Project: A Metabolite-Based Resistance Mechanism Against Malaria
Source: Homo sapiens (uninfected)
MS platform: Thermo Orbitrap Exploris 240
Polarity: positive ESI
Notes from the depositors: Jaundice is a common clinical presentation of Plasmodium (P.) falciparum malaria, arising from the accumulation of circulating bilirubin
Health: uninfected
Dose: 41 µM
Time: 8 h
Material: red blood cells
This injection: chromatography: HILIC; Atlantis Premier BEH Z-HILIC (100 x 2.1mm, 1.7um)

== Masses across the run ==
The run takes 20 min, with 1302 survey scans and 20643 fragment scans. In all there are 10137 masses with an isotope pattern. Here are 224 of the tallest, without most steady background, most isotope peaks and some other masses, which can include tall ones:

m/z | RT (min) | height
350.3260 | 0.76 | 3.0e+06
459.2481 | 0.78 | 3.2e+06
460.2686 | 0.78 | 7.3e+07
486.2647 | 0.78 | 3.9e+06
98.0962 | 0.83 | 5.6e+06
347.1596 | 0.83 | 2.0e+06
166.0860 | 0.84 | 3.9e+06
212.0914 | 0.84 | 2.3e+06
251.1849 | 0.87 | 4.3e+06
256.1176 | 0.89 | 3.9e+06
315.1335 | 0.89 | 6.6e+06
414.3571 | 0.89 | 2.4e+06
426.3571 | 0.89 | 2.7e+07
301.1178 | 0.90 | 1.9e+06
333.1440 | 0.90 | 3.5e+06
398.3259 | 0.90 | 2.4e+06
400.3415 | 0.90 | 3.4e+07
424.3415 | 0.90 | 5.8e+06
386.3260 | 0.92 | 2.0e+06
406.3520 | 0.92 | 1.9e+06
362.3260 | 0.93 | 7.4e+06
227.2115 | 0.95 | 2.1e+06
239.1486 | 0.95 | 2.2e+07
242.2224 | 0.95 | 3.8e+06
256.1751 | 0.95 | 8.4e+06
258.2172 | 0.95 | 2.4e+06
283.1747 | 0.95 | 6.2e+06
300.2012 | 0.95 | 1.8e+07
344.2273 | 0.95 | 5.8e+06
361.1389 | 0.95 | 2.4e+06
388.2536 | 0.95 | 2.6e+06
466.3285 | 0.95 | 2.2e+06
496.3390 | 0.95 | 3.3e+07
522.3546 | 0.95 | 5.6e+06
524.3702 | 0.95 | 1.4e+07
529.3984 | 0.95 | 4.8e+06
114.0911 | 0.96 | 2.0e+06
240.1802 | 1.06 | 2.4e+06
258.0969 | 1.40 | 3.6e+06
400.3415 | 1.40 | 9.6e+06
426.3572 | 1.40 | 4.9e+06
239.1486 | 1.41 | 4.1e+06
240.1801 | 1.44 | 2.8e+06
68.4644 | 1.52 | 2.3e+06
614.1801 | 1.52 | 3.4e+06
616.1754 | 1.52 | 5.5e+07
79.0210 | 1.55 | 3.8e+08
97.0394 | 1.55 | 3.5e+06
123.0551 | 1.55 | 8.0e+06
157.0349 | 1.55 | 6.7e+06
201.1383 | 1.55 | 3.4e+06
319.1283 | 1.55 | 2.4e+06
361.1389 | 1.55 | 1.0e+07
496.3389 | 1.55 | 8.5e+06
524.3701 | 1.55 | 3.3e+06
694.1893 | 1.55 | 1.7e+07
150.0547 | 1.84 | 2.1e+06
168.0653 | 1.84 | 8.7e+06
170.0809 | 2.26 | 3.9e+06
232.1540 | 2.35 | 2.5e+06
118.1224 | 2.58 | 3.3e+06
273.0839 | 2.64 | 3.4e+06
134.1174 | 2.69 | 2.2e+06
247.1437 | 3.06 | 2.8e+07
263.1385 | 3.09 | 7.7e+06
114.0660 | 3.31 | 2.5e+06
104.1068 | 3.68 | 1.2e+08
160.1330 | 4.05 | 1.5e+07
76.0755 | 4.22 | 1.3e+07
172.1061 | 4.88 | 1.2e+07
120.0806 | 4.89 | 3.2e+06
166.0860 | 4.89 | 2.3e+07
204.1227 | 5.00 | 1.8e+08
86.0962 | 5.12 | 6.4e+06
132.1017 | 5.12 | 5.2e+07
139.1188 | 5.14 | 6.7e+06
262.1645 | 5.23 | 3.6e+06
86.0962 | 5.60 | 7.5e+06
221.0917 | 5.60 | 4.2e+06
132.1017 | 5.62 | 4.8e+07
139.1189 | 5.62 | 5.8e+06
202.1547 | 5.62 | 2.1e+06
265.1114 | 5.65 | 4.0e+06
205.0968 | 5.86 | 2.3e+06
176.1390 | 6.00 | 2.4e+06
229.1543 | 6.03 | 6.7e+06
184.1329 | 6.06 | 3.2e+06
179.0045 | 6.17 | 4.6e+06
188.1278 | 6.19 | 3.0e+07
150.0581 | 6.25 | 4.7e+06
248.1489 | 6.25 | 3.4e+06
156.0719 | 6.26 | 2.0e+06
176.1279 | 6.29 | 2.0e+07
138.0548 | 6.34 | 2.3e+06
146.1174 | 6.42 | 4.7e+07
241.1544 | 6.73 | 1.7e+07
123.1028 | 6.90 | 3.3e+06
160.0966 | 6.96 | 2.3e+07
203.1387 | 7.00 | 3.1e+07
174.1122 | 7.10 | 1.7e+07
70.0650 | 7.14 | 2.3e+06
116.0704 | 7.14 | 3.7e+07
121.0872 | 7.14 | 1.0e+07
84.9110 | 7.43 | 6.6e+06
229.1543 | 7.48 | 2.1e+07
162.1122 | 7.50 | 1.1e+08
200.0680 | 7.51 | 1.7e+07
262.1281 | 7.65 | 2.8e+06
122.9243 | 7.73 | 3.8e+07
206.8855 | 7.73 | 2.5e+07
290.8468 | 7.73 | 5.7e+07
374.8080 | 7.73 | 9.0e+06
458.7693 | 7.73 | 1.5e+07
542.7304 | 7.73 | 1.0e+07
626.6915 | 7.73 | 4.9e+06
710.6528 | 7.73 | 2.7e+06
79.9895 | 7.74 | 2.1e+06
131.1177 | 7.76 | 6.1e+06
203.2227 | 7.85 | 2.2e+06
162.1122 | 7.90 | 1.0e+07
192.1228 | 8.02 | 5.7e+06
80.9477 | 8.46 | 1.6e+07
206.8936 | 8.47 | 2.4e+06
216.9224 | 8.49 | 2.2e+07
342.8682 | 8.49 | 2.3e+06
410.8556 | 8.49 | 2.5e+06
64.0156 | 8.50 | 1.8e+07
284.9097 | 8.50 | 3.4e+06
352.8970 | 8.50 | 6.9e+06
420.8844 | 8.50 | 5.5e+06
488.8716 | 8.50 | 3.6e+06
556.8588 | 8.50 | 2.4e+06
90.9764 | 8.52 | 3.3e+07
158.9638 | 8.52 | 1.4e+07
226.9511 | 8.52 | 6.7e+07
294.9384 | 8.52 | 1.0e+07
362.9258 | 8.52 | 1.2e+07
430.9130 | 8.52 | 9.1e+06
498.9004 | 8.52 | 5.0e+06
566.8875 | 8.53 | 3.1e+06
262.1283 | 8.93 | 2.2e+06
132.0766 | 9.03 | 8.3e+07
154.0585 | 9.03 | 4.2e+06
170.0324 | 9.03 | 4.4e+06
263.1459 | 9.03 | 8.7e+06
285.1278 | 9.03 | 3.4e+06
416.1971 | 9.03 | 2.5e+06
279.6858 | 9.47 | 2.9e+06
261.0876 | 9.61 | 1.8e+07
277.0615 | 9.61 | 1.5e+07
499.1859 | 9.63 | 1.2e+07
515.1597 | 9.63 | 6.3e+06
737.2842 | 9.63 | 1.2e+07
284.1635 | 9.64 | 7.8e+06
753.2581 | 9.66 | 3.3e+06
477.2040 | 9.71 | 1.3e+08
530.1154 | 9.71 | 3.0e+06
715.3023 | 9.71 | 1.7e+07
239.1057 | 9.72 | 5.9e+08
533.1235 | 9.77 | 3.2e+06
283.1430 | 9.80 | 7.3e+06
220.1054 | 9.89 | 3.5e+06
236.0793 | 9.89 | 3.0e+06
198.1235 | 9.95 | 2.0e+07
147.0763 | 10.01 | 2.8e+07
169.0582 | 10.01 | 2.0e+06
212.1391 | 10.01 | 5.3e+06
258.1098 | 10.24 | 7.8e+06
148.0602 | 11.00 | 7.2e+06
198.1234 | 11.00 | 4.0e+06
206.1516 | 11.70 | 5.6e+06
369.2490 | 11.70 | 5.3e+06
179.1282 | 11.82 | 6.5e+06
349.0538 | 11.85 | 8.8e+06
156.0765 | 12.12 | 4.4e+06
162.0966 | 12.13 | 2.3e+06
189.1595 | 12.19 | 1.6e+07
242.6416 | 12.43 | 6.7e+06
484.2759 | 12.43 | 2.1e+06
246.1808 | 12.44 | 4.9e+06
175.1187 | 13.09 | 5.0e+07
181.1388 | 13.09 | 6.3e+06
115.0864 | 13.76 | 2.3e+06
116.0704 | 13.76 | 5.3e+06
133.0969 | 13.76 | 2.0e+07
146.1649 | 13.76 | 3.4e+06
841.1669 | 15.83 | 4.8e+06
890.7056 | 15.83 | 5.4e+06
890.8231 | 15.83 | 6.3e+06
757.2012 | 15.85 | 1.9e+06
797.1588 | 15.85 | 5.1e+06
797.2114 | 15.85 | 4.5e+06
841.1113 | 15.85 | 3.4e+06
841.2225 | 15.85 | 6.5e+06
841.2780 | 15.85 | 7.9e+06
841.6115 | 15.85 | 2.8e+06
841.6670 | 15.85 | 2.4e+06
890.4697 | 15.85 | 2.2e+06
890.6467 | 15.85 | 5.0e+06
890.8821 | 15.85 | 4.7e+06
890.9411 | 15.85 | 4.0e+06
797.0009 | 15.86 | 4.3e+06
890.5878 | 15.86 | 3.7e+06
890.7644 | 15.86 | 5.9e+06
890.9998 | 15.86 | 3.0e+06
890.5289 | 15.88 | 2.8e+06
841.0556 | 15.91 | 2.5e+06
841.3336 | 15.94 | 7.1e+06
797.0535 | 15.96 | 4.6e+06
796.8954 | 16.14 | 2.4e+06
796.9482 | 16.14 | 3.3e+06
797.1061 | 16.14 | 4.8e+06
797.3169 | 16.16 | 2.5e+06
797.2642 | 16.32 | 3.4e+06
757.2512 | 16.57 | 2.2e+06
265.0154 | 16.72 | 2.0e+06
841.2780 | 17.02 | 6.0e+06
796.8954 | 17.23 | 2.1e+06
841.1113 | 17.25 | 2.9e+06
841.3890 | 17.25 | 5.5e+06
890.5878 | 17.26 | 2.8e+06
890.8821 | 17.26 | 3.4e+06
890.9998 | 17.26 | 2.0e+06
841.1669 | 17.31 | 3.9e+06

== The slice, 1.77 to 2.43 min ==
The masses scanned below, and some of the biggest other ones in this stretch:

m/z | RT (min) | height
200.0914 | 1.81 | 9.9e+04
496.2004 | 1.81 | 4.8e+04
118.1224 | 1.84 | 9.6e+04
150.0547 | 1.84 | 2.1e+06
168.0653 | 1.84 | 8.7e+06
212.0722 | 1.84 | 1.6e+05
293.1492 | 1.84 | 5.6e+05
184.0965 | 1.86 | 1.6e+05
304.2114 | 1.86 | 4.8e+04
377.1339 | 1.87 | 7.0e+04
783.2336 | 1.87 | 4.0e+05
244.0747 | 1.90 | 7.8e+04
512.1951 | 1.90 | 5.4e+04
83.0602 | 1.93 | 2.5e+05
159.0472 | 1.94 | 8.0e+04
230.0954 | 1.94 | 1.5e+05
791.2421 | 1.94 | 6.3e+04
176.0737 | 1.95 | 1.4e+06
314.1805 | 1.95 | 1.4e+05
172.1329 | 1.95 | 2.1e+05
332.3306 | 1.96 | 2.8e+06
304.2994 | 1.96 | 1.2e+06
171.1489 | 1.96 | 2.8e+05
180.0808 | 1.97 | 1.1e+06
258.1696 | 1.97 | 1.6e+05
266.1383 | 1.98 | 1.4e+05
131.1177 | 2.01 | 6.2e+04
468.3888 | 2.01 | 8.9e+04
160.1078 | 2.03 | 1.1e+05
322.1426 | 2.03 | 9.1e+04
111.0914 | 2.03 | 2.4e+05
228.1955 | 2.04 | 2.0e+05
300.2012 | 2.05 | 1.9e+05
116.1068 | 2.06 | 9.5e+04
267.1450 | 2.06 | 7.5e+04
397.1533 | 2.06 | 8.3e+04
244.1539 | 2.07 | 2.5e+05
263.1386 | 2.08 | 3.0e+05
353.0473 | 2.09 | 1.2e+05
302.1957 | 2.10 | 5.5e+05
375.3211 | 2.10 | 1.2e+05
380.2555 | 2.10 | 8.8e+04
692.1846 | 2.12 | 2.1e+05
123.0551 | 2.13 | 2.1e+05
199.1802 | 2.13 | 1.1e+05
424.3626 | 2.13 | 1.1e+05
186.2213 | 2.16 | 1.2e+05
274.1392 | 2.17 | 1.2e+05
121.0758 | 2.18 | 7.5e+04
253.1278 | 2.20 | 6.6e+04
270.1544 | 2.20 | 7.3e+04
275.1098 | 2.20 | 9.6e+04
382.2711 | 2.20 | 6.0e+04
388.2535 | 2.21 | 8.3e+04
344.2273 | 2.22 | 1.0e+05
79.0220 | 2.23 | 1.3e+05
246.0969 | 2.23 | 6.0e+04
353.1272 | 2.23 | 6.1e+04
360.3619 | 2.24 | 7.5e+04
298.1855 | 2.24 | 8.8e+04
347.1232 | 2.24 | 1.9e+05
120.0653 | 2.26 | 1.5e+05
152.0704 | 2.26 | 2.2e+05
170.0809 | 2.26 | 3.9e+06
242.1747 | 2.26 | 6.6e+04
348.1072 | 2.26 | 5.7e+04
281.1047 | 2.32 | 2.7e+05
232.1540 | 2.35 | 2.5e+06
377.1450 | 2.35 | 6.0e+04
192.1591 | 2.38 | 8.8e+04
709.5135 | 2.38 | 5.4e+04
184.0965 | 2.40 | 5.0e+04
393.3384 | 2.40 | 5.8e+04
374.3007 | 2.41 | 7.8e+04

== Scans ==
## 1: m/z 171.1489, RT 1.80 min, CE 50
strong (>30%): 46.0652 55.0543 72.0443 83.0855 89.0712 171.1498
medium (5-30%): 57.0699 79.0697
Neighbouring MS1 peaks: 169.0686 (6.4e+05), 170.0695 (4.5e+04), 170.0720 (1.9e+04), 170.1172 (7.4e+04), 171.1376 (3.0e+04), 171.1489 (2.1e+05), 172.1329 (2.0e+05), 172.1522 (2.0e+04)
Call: C9H18N2O, seen as [M+H]+; assigned to 3-Cyclohexyl-1,1-dimethylurea, CN(C)C(=O)NC1CCCCC1. Estimated probability 0.92. Likely class: Organic carbonic acids and derivatives.
Ranked candidates for C9H18N2O [M+H]+: 3-Cyclohexyl-1,1-dimethylurea, CN(C)C(=O)NC1CCCCC1: 0.92; none of these: 0.08

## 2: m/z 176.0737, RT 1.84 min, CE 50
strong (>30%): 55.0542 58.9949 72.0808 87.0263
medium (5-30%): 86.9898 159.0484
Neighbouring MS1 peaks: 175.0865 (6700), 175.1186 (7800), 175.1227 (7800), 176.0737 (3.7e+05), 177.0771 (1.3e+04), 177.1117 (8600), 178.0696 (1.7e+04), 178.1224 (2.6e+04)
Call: Likely formula C7H13NO2S ([M+H]+, ion C7H14NO2S+). Estimated probability 0.97. Likely class: Carboxylic acids and derivatives.
Ranked candidates for C7H13NO2S [M+H]+: 2-propyl-1,3-thiazolidine-4-carboxylic acid, CCCC1NC(C(=O)O)CS1: 0.14; 2-propan-2-yl-1,3-thiazolidine-4-carboxylic acid, CC(C)C1NC(C(=O)O)CS1: 0.08; none of these: 0.78

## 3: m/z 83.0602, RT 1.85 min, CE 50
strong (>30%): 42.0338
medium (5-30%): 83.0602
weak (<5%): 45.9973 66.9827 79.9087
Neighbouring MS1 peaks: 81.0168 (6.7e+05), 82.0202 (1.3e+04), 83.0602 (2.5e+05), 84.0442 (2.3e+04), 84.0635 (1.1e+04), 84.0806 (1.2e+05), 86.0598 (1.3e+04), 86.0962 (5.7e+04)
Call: The ion is C4H7N2+. Estimated probability 0.99.

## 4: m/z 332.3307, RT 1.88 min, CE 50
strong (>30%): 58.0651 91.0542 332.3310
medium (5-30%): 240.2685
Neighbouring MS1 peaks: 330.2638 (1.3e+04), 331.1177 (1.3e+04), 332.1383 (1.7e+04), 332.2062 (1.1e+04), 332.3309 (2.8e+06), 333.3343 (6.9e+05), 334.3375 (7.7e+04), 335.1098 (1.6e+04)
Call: [M]+ of C23H42N: Benzyl-dimethyl-tetradecylammonium, CCCCCCCCCCCCCC[N+](C)(C)Cc1ccccc1, or an isomer much like it. Estimated probability 0.97. Likely class: Benzene and substituted derivatives.

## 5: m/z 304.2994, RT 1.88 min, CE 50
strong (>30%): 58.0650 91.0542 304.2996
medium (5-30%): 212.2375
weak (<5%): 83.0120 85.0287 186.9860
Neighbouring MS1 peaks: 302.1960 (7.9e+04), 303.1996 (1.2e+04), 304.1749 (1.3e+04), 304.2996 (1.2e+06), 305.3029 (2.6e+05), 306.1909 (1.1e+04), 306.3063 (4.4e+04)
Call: The ion is C21H38N+. Estimated probability 1.00. Likely class: Benzene and substituted derivatives.

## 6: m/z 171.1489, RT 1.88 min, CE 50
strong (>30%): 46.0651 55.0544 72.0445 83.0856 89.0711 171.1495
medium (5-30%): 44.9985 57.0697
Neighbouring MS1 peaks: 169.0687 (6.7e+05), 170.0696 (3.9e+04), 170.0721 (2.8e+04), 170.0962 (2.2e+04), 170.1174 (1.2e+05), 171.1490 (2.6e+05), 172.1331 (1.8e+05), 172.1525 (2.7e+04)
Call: C9H18N2O, seen as [M+H]+; assigned to 3-Cyclohexyl-1,1-dimethylurea, CN(C)C(=O)NC1CCCCC1. Estimated probability 0.92. Likely class: Organic carbonic acids and derivatives.
Ranked candidates for C9H18N2O [M+H]+: 3-Cyclohexyl-1,1-dimethylurea, CN(C)C(=O)NC1CCCCC1: 0.92; none of these: 0.08

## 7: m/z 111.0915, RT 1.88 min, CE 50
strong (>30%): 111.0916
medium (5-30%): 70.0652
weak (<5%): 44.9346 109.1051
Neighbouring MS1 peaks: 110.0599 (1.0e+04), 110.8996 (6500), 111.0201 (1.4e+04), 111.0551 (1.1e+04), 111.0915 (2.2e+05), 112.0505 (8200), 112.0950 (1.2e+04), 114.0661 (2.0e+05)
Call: The ion is C6H11N2+. Estimated probability 0.99.

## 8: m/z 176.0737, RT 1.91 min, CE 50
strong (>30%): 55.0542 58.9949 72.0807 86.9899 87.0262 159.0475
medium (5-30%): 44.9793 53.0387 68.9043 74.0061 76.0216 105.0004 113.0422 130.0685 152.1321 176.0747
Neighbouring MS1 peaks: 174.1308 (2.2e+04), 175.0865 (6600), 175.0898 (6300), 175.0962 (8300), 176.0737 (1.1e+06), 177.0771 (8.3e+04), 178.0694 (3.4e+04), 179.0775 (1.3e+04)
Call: Likely formula C7H13NO2S ([M+H]+, ion C7H14NO2S+). Estimated probability 0.97. Likely class: Carboxylic acids and derivatives.
Ranked candidates for C7H13NO2S [M+H]+: 2-propyl-1,3-thiazolidine-4-carboxylic acid, CCCC1NC(C(=O)O)CS1: 0.42; 2-propan-2-yl-1,3-thiazolidine-4-carboxylic acid, CC(C)C1NC(C(=O)O)CS1: 0.15; none of these: 0.43

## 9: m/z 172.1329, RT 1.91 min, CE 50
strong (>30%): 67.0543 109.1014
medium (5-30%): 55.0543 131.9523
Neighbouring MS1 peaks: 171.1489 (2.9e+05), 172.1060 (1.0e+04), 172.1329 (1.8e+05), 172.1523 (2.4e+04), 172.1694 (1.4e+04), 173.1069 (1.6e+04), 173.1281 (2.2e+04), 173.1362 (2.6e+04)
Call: The ion is C9H18NO2+. Estimated probability 1.00.

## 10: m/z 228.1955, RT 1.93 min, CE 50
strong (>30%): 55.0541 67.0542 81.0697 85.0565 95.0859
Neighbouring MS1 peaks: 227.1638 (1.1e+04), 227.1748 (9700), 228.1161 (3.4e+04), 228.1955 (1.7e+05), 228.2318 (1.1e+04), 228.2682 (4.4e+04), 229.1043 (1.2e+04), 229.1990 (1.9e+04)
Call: The ion is C13H26NO2+. Estimated probability 1.00.

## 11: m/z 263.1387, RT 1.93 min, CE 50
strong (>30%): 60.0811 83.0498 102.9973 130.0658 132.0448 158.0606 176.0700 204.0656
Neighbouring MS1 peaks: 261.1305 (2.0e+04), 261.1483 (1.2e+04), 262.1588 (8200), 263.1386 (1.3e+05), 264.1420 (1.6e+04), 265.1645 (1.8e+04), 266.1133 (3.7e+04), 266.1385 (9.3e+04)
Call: The ion is C14H19N2O3+. Estimated probability 1.00.

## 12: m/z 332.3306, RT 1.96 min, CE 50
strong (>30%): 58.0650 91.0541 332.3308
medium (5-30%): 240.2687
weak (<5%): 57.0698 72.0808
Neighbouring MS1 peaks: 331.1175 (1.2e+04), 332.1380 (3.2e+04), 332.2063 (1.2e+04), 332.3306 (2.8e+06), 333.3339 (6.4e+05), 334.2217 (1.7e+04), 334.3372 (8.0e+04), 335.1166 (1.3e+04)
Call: The ion is C23H42N+. Estimated probability 1.00. Likely class: Benzene and substituted derivatives.

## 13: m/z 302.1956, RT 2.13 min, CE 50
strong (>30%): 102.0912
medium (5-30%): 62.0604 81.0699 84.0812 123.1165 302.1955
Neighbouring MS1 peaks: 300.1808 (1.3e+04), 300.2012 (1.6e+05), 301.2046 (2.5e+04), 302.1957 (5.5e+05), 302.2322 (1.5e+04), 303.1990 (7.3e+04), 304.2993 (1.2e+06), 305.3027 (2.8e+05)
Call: The ion is C15H28NO5+. Estimated probability 1.00.

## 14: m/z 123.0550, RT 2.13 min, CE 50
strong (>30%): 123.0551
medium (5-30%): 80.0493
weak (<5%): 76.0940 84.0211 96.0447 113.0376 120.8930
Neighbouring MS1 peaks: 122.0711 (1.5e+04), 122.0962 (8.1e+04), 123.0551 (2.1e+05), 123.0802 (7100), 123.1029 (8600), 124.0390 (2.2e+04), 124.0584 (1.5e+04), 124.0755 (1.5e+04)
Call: Neutral losses: HCN to 96.0447, HNCO to 80.0493. Tentatively Nicotinamide, NC(=O)c1cccnc1 (C6H6N2O, [M+H]+). Estimated probability 0.61.
Ranked candidates for C6H6N2O [M+H]+: Nicotinamide, NC(=O)c1cccnc1: 0.61; Isonicotinamide, NC(=O)c1ccncc1: 0.30; none of these: 0.09

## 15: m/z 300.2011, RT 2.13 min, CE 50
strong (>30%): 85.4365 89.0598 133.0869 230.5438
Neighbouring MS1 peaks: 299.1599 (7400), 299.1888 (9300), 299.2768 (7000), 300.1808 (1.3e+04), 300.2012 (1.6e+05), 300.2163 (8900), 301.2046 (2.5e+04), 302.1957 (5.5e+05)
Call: C12H26O7, seen as [M+NH4]+; assigned to Hexaethylene glycol, OCCOCCOCCOCCOCCOCCO.

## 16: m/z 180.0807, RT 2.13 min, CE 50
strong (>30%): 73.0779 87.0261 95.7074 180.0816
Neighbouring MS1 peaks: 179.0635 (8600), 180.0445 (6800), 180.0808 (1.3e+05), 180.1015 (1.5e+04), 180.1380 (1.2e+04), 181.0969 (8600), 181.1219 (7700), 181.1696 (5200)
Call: Tentative composition C13H10N+. May be an in-source fragment. Some main peaks are unassigned, so the spectrum may be mixed.

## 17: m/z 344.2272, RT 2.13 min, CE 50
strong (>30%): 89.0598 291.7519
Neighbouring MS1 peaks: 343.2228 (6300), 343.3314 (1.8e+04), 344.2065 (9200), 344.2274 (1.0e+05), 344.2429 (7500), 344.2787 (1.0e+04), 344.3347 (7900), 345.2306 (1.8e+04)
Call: Likely heptaethylene glycol, OCCOCCOCCOCCOCCOCCOCCO (C14H30O8, [M+NH4]+). This scan alone may not settle the call. Estimated probability 0.71.
Ranked candidates for C14H30O8 [M+NH4]+: heptaethylene glycol, OCCOCCOCCOCCOCCOCCOCCO: 0.71; none of these: 0.29

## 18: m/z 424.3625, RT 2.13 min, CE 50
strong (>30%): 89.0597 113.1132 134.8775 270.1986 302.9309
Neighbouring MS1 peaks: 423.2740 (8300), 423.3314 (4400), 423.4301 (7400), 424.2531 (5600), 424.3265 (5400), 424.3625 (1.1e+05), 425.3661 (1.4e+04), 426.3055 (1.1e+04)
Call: Tentative composition C22H50NO6+. This scan alone may not settle the call. Some main peaks are unassigned, so the spectrum may be mixed.

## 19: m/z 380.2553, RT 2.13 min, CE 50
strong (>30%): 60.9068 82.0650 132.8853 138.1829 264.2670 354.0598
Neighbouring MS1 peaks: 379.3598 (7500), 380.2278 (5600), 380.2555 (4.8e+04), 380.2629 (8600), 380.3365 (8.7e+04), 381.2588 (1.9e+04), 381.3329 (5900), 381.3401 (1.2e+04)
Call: The ion is C18H39NO5P+. Some main peaks are unassigned, so the spectrum may be mixed. The spectrum may be mixed.

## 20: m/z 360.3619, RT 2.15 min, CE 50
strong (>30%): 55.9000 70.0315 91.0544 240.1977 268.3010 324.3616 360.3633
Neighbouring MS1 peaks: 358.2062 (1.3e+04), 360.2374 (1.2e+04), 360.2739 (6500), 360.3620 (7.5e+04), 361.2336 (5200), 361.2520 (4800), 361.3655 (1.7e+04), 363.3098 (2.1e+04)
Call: [M]+ of C25H46N; a weak lead is Cetalkonium, CCCCCCCCCCCCCCCC[N+](C)(C)Cc1ccccc1 or something close to it.

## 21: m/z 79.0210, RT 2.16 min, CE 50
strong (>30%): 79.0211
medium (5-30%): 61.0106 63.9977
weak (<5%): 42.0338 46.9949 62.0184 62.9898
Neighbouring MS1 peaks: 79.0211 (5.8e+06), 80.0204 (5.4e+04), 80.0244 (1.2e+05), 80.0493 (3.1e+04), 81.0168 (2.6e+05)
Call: Neutral losses: H2O to 61.0106. Likely Dimethyl sulfoxide, C[S+](C)[O-] (C2H6OS, [M+H]+). Estimated probability 0.78.
Ranked candidates for C2H6OS [M+H]+: Dimethyl sulfoxide, C[S+](C)[O-]: 0.78; none of these: 0.22

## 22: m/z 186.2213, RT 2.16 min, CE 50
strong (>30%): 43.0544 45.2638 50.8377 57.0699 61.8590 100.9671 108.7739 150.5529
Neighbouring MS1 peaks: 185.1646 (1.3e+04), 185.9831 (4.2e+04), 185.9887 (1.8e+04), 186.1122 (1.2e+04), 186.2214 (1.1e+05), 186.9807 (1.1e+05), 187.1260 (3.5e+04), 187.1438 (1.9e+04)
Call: The ion is C12H28N+. Some main peaks are unassigned, so the spectrum may be mixed.

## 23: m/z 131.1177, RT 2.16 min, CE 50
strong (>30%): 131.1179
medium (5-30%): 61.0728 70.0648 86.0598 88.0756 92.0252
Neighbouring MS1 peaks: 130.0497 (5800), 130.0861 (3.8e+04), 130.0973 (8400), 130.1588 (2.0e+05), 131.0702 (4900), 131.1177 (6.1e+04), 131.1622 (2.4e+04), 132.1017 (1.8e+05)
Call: Neutral losses: C2H7N to 86.0598. Likely formula C6H14N2O ([M+H]+, ion C6H15N2O+). Estimated probability 0.88.
Ranked candidates for C6H14N2O [M+H]+: 1-Piperazineethanol, OCCN1CCNCC1: 0.07; [1-(3-aminopropyl)aziridin-2-yl]methanol, NCCCN1CC1CO: 0.03; none of these: 0.90

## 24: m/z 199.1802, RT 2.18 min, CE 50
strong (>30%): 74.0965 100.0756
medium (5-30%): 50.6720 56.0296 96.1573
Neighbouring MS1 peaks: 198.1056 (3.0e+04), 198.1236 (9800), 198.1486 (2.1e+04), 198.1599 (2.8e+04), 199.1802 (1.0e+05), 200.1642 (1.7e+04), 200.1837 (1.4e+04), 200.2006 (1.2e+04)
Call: Likely formula C11H22N2O ([M+H]+, ion C11H23N2O+). Estimated probability 0.86. Likely class: Organic carbonic acids and derivatives.
Ranked candidates for C11H22N2O [M+H]+: 3-cyclohexyl-1,1-diethylurea, CCN(CC)C(=O)NC1CCCCC1: 0.42; none of these: 0.58

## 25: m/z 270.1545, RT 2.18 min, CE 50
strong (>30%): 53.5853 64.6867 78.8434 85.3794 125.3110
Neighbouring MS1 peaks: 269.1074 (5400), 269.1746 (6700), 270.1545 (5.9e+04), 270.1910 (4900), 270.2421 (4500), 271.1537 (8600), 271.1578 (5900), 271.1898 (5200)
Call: Tentative composition C10H24NO7+. Another ion of the same compound would help confirm this. Some main peaks are unassigned, so the spectrum may be mixed.

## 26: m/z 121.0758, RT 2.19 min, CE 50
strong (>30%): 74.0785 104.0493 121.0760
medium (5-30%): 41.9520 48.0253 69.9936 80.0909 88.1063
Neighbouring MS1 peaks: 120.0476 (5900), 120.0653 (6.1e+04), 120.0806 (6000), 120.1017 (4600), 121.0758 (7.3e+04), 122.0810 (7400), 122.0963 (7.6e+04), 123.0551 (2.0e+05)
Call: Neutral losses: NH3 to 104.0493. Tentatively benzamidine, N=C(N)c1ccccc1 (C7H8N2, [M+H]+).

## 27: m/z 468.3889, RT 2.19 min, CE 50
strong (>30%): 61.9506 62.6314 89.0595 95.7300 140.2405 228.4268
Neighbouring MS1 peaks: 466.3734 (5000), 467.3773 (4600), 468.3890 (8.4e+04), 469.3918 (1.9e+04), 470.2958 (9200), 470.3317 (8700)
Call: Tentative composition C24H54NO7+. This scan alone may not settle the call. Some main peaks are unassigned, so the spectrum may be mixed.

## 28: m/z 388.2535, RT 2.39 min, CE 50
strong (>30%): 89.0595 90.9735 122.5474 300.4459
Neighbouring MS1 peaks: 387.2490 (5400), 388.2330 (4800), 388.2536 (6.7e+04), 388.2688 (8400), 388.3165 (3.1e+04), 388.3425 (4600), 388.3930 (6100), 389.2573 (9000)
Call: Tentative composition C16H38NO9+. This scan alone may not settle the call. Some main peaks are unassigned, so the spectrum may be mixed.

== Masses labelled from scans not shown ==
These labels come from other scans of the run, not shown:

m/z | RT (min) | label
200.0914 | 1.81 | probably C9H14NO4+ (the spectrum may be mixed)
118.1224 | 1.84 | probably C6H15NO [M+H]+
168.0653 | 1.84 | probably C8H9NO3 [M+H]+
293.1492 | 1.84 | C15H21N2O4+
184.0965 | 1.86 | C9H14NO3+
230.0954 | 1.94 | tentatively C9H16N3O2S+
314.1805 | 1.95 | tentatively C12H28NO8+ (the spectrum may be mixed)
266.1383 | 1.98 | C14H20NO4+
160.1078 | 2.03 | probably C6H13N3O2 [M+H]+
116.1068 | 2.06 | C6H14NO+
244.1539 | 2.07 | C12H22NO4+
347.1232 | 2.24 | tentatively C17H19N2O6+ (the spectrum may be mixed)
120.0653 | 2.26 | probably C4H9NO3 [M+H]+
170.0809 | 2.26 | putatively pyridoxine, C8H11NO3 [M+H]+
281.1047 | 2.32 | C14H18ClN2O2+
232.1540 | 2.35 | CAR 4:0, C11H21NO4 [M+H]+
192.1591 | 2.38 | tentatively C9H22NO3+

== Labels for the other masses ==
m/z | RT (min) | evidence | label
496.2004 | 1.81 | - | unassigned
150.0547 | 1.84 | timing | probably [M+H-H2O]+ of the molecule that gives 168.0653 (C8H9NO3)
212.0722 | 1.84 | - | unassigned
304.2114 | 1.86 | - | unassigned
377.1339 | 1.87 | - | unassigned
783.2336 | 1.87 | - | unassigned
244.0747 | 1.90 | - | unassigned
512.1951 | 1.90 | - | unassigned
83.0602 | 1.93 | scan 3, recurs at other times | C4H7N2+ (perhaps background, or a peak's tail)
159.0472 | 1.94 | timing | probably [M+H-NH3]+ of the molecule that gives 176.0737 (C7H13NO2S)
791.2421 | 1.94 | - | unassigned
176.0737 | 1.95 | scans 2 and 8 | probably C7H13NO2S [M+H]+
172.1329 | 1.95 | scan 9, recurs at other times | C9H18NO2+ (perhaps background, or a peak's tail)
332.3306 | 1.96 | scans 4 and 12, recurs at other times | Benzyl-dimethyl-tetradecylammonium or an isomer, C23H42N [M]+, usually a lab contaminant (perhaps background, or a peak's tail)
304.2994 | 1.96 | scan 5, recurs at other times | C21H38N+ (perhaps background, or a peak's tail)
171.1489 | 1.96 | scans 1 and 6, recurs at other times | 3-Cyclohexyl-1,1-dimethylurea, C9H18N2O [M+H]+ (perhaps background, or a peak's tail)
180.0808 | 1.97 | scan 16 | tentatively C13H10N+ (the spectrum may be mixed)
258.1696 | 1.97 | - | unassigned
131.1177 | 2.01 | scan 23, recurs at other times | probably C6H14N2O [M+H]+ (perhaps background, or a peak's tail)
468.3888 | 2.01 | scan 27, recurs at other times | tentatively C24H54NO7+ (the spectrum may be mixed) (perhaps background, or a peak's tail)
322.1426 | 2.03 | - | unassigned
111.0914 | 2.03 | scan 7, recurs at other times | C6H11N2+ (perhaps background, or a peak's tail)
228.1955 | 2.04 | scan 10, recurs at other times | C13H26NO2+ (perhaps background, or a peak's tail)
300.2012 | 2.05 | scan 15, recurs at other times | likely Hexaethylene glycol, C12H26O7 [M+NH4]+, usually a lab contaminant (perhaps background, or a peak's tail)
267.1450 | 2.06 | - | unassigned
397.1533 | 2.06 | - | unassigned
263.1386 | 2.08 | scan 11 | C14H19N2O3+
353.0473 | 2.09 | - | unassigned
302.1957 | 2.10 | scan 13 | C15H28NO5+
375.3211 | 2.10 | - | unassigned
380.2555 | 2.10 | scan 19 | probably C18H39NO5P+ (the spectrum may be mixed)
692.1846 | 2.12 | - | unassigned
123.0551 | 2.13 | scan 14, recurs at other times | tentatively Nicotinamide, C6H6N2O [M+H]+ (perhaps background, or a peak's tail)
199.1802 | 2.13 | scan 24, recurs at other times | probably C11H22N2O [M+H]+ (perhaps background, or a peak's tail)
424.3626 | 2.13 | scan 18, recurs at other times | tentatively C22H50NO6+ (the spectrum may be mixed) (perhaps background, or a peak's tail)
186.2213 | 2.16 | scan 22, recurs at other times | probably C12H28N+ (the spectrum may be mixed) (perhaps background, or a peak's tail)
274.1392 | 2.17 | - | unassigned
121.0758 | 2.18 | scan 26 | tentatively benzamidine, C7H8N2 [M+H]+, usually a lab contaminant
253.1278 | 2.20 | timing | probably [M+H]+ of the molecule that gives 270.1544 (tentatively C10H20O7)
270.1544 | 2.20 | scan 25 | tentatively C10H24NO7+ (the spectrum may be mixed), which with 253.1278 and 275.1098 fits [M+NH4]+ of C10H20O7
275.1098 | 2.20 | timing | probably [M+Na]+ of the molecule that gives 270.1544 (tentatively C10H20O7)
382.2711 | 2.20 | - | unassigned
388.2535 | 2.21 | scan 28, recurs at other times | tentatively C16H38NO9+ (the spectrum may be mixed) (perhaps background, or a peak's tail)
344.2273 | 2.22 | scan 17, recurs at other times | likely heptaethylene glycol, C14H30O8 [M+NH4]+, usually a lab contaminant (perhaps background, or a peak's tail)
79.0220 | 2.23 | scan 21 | likely Dimethyl sulfoxide, C2H6OS [M+H]+, usually a lab contaminant
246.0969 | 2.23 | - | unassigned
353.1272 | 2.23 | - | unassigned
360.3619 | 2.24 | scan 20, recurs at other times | tentatively Cetalkonium or an isomer, C25H46N [M]+, usually a lab contaminant (perhaps background, or a peak's tail)
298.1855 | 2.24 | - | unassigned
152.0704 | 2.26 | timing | probably [M+H-H2O]+ of the molecule that gives 170.0809 (putatively pyridoxine)
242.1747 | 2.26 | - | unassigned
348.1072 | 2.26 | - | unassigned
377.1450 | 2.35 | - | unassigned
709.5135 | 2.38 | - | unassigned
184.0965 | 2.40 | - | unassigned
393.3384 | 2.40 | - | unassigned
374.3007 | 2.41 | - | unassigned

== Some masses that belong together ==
- At 1.84 min, 2 masses probably come from one molecule, C8H9NO3: 168.0653 [M+H]+ and 150.0547 [M+H-H2O]+.
- At 1.95 min, 2 masses probably come from one molecule, C7H13NO2S: 176.0737 [M+H]+ and 159.0472 [M+H-NH3]+.
- At 2.20 min, 3 masses probably come from one molecule, C10H20O7: 270.1544 [M+NH4]+, 253.1278 [M+H]+ and 275.1098 [M+Na]+.
- At 2.26 min, 2 masses probably come from one molecule, putatively pyridoxine (C8H11NO3): 170.0809 [M+H]+ and 152.0704 [M+H-H2O]+.